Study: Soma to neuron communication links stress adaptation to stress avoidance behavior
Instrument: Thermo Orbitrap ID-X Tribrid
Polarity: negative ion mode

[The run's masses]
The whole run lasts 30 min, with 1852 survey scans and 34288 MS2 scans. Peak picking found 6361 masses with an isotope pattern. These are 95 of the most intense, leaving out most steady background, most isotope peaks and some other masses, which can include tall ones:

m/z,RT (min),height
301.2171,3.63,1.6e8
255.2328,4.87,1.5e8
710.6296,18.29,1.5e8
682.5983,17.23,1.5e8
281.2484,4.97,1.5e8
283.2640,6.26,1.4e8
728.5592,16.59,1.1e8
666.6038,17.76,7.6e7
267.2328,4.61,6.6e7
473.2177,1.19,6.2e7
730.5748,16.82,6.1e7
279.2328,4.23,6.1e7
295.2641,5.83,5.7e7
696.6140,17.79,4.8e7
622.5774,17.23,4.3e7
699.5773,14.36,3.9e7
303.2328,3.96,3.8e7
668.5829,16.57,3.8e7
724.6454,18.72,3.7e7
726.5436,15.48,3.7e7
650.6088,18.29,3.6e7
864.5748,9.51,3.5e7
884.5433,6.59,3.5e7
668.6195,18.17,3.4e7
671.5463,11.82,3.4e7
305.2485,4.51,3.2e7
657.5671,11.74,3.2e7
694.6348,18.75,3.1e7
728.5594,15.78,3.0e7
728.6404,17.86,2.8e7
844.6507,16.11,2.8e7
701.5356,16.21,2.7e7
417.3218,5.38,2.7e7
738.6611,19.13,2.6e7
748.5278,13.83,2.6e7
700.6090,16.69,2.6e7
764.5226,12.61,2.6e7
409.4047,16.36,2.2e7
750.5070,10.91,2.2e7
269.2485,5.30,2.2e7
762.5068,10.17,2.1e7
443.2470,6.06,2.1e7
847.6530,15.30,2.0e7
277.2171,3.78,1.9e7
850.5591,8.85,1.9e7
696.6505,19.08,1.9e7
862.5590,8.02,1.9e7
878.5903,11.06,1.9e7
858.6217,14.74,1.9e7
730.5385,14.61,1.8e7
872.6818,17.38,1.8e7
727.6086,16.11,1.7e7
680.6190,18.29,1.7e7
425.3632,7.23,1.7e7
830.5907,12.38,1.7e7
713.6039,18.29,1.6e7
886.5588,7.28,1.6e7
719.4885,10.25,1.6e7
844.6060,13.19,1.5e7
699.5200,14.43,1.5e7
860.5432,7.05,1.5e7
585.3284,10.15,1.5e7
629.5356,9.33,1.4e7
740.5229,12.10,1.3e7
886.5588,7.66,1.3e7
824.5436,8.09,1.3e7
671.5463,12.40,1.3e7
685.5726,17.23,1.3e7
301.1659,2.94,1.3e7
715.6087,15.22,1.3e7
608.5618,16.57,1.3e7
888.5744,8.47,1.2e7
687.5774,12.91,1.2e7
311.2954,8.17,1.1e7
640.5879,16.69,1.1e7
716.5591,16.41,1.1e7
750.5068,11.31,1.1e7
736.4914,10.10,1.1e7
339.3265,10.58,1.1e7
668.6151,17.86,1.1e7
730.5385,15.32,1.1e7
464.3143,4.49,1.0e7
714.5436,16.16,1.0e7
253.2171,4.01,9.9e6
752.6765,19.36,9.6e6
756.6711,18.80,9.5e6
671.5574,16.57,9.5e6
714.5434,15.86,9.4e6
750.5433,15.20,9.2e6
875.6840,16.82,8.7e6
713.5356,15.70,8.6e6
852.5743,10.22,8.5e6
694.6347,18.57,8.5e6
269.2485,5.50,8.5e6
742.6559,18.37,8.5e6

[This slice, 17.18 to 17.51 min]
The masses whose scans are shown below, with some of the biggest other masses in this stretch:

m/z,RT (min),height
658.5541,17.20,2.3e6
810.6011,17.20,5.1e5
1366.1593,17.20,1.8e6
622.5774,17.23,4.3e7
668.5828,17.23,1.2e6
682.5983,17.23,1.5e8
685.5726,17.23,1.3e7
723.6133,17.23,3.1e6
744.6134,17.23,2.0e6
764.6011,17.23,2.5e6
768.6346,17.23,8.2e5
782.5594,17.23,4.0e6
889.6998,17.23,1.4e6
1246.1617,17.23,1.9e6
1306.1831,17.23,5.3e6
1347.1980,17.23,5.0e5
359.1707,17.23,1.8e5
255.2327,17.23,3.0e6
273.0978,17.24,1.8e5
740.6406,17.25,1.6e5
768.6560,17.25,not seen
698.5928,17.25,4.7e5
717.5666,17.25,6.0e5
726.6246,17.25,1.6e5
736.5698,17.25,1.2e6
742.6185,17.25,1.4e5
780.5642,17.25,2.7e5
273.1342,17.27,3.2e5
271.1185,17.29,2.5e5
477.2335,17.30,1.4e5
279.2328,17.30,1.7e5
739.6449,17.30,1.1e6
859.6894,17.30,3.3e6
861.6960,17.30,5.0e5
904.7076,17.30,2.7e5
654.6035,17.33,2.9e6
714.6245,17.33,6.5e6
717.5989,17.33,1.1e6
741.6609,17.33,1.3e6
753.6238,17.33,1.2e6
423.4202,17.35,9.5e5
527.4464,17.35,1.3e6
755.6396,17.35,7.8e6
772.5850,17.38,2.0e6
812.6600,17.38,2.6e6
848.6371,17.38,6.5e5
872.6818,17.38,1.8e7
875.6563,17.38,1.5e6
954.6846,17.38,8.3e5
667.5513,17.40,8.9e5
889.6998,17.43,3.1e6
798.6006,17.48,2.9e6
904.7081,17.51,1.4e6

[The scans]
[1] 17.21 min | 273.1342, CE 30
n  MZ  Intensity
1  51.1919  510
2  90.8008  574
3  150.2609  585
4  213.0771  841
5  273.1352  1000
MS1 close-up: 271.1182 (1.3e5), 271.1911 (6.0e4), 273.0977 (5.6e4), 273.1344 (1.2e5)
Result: Ion formula C13H21O6-; adduct and structure open. This scan alone may not settle the call.

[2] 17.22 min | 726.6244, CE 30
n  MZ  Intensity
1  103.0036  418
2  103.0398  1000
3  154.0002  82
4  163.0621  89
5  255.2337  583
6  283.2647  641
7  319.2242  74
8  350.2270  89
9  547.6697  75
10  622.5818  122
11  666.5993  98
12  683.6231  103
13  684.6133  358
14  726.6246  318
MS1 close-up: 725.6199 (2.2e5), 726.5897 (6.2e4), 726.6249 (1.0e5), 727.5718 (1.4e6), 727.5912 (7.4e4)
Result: Best ion formula, uncertain: C43H84NO7-. Another ion of the same compound would help confirm this.
Peaks:
726.6246 C43H84NO7- (precursor)
684.6133 C41H82NO6- (C2H2O lost)
283.2647 C18H35O2-
255.2337 C16H31O2-
163.0621 C6H11O5-
154.0002 C2H4NO7-
103.0398 C4H7O3-
103.0036 C3H3O4-

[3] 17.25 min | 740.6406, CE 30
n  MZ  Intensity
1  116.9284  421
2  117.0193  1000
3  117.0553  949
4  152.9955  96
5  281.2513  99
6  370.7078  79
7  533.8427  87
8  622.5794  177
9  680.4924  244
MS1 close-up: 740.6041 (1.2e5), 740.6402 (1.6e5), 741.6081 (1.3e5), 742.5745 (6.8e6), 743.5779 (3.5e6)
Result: Formula: undetermined. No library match.

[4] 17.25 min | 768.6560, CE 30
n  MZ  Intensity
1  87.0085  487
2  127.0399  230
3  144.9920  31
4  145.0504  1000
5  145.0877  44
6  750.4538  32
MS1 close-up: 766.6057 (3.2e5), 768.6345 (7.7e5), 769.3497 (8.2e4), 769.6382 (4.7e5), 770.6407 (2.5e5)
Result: Formula: undetermined. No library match.

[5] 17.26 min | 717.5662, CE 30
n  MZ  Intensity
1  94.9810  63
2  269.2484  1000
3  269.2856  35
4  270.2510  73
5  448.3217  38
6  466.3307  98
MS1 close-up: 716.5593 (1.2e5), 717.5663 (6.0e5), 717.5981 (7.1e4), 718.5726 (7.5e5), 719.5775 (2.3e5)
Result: Formula: undetermined. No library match.

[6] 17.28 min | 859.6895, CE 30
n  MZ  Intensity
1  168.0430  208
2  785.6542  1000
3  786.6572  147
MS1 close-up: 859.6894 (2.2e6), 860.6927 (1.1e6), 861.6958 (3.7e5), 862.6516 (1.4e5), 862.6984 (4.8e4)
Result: [M+CH3COO]- of SM 41:1;O2, C46H93N2O6P.
Peaks:
785.6542 C45H90N2O6P- (C3H6O2 lost)
168.0430 C4H11NO4P-

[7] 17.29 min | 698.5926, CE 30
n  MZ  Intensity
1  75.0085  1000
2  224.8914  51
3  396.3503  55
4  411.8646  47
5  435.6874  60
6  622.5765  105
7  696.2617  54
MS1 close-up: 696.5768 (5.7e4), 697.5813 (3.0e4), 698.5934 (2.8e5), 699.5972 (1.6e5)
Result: Best ion formula, uncertain: C41H80NO7-.
Peaks:
622.5765 C39H76NO4- (C2H4O3 lost)
75.0085 C2H3O3-

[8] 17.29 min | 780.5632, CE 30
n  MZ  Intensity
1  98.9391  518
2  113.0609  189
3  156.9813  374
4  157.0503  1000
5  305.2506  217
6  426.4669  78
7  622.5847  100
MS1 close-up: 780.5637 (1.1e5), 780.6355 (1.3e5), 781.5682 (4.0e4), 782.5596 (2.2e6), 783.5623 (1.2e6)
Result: Formula: undetermined. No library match. The spectrum may be mixed.

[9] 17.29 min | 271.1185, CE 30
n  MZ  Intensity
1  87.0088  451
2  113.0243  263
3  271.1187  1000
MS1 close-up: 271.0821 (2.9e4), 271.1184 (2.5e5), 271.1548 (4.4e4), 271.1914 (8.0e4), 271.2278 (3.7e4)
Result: Ion formula C13H19O6-; adduct and structure open. This scan alone may not settle the call.
Peaks:
271.1187 C13H19O6- (precursor)
113.0243 C5H5O3- (C8H14O3 lost)
87.0088 C3H3O3- (C10H16O3 lost)

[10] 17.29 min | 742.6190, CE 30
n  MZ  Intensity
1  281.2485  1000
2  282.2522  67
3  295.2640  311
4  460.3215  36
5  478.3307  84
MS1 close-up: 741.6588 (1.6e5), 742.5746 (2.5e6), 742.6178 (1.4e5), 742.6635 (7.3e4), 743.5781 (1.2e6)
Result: Best ion formula, uncertain: C43H84NO8-. Another ion of the same compound would help confirm this. The spectrum may be mixed.
Peaks:
295.2640 C19H35O2-
281.2485 C18H33O2-

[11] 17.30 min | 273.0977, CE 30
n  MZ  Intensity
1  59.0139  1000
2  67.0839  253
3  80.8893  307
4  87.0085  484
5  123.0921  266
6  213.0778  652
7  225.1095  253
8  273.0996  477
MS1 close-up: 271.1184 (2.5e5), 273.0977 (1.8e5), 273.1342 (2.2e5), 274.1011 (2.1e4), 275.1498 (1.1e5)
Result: Ion formula C12H17O7-; adduct and structure open. The spectrum may be mixed.

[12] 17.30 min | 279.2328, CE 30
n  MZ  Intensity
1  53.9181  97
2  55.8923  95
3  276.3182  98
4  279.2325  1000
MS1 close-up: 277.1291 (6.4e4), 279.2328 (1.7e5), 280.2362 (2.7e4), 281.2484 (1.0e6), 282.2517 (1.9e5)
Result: Ion formula C18H31O2-; adduct and structure open. Possibly formed in the source.

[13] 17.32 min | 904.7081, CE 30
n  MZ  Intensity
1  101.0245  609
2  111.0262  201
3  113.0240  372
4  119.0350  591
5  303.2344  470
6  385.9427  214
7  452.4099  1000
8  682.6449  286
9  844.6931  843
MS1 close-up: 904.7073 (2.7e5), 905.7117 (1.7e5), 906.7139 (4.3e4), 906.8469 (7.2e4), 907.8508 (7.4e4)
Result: Best ion formula, uncertain: C50H98NO12-.
Peaks:
452.4099 C28H54NO3-
119.0350 C4H7O4-
113.0240 C5H5O3-
101.0245 C4H5O3-

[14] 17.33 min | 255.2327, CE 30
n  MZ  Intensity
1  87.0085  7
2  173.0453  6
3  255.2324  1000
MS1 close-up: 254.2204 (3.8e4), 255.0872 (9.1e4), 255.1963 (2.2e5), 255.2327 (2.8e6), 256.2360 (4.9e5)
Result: Best ion formula, uncertain: C16H31O2-. This scan alone may not settle the call.

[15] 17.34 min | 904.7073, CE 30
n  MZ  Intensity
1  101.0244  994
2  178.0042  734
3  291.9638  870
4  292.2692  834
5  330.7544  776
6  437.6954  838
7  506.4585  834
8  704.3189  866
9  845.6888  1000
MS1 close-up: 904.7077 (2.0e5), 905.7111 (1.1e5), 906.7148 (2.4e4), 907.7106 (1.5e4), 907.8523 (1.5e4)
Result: Best ion formula, uncertain: C50H98NO12-. Some main peaks are unassigned, so the spectrum may be mixed.

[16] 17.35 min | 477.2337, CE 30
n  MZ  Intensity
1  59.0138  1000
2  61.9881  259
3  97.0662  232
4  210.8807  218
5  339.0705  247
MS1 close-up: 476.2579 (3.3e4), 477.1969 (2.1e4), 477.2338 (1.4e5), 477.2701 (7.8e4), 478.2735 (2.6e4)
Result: Best ion formula, uncertain: C22H37O11-. This scan alone may not settle the call.
Peaks:
97.0662 C6H9O-
59.0138 C2H3O2-

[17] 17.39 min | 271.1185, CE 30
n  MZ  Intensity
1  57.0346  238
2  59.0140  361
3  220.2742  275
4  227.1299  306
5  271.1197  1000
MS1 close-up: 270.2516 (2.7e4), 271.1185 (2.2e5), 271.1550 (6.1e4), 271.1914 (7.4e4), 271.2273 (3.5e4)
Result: Best ion formula, uncertain: C13H19O6-.
Peaks:
271.1197 C13H19O6- (precursor)
59.0140 C2H3O2-
57.0346 C3H5O-

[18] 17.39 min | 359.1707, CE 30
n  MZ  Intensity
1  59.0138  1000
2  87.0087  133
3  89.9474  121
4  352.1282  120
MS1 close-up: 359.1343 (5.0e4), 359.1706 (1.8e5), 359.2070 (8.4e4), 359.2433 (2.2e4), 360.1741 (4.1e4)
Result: Best ion formula, uncertain: C17H27O8-.
Peaks:
87.0087 C3H3O3-
59.0138 C2H3O2-

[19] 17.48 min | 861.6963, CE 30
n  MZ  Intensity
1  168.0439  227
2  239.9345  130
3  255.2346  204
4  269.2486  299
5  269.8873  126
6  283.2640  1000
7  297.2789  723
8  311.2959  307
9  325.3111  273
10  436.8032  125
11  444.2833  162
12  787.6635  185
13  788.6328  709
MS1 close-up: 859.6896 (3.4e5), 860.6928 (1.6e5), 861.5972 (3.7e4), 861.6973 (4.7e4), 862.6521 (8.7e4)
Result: Probably SM 41:1;O2, C46H93N2O6P, as [M+CH3COO]-. What was isolated is the M+2 isotope of that ion.

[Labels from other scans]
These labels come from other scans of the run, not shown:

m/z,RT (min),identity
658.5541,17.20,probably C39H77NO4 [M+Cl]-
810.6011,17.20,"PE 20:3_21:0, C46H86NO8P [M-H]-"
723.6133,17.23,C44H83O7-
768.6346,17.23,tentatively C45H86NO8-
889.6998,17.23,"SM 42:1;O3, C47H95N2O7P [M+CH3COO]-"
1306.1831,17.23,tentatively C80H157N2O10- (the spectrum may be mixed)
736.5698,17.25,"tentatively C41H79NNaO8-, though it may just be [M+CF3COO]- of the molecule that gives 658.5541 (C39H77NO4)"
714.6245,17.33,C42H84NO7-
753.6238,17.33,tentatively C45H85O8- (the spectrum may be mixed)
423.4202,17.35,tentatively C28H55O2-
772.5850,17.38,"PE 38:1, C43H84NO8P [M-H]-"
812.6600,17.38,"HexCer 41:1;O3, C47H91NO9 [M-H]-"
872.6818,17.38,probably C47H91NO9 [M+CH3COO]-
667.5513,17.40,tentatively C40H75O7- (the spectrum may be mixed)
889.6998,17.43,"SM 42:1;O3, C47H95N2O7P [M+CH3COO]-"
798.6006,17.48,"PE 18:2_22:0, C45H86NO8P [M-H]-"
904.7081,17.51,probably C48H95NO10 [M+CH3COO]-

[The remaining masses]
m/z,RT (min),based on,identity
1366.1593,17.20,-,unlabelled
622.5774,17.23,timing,probably [M-H]- of the molecule that gives 658.5541 (C39H77NO4)
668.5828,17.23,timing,probably [M+HCOO]- of the molecule that gives 658.5541 (C39H77NO4)
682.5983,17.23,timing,probably [M-H]- of the molecule that gives 742.6185 (tentatively C41H81NO6)
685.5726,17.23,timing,probably [M+NO3]- of the molecule that gives 658.5541 (C39H77NO4)
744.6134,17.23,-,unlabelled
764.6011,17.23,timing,probably [M-H+CH3COONa]- of the molecule that gives 742.6185 (tentatively C41H81NO6)
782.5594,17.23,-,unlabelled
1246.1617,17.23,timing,probably [2M-H]- of the molecule that gives 658.5541 (C39H77NO4)
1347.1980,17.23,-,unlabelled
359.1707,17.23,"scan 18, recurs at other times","tentatively C17H27O8- (perhaps background, or a peak's tail)"
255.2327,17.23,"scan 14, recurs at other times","tentatively C16H31O2- (perhaps background, or a peak's tail)"
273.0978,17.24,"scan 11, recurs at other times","probably C12H17O7- (the spectrum may be mixed) (perhaps background, or a peak's tail)"
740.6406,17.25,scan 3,unlabelled
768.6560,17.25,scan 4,unlabelled
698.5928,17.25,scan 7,tentatively C41H80NO7-
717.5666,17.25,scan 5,unlabelled
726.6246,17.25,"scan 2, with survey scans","probably an isotope peak of 723.6133, and not the ion that its scan alone suggests"
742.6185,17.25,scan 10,"tentatively C43H84NO8- (the spectrum may be mixed), which with 682.5983 and 764.6011 fits [M+CH3COO]- of C41H81NO6"
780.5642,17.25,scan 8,unlabelled
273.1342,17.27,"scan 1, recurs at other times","probably C13H21O6- (perhaps background, or a peak's tail)"
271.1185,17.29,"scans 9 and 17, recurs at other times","probably C13H19O6- (perhaps background, or a peak's tail)"
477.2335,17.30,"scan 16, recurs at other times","tentatively C22H37O11- (perhaps background, or a peak's tail)"
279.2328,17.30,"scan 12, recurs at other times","probably C18H31O2- (perhaps background, or a peak's tail)"
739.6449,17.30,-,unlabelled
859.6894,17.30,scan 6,"SM 41:1;O2, C46H93N2O6P [M+CH3COO]-"
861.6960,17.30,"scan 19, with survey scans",probably an isotope peak of 859.6894
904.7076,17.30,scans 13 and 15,tentatively C50H98NO12-
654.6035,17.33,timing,probably [M-H]- of the molecule that gives 714.6245 (C40H81NO5)
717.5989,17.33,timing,probably [M+NO3]- of the molecule that gives 714.6245 (C40H81NO5)
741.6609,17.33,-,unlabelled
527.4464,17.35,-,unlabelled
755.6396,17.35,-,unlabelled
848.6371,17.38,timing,probably [M+Cl]- of the molecule that gives 812.6600 (HexCer 41:1;O3)
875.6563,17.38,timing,probably [M+NO3]- of the molecule that gives 812.6600 (HexCer 41:1;O3)
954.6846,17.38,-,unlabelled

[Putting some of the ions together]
- At 17.20 min, 5 masses probably come from one molecule, C39H77NO4: 658.5541 [M+Cl]-, 622.5774 [M-H]-, 668.5828 [M+HCOO]-, 685.5726 [M+NO3]- and 1246.1617 [2M-H]-.
- At 17.25 min, 3 masses probably come from one molecule, C41H81NO6: 742.6185 [M+CH3COO]-, 682.5983 [M-H]- and 764.6011 [M-H+CH3COONa]-.
- At 17.33 min, 3 masses probably come from one molecule, C40H81NO5: 714.6245 [M+CH3COO]-, 654.6035 [M-H]- and 717.5989 [M+NO3]-.
- At 17.38 min, 3 masses probably come from one molecule, HexCer 41:1;O3 (C47H91NO9): 812.6600 [M-H]-, 848.6371 [M+Cl]- and 875.6563 [M+NO3]-.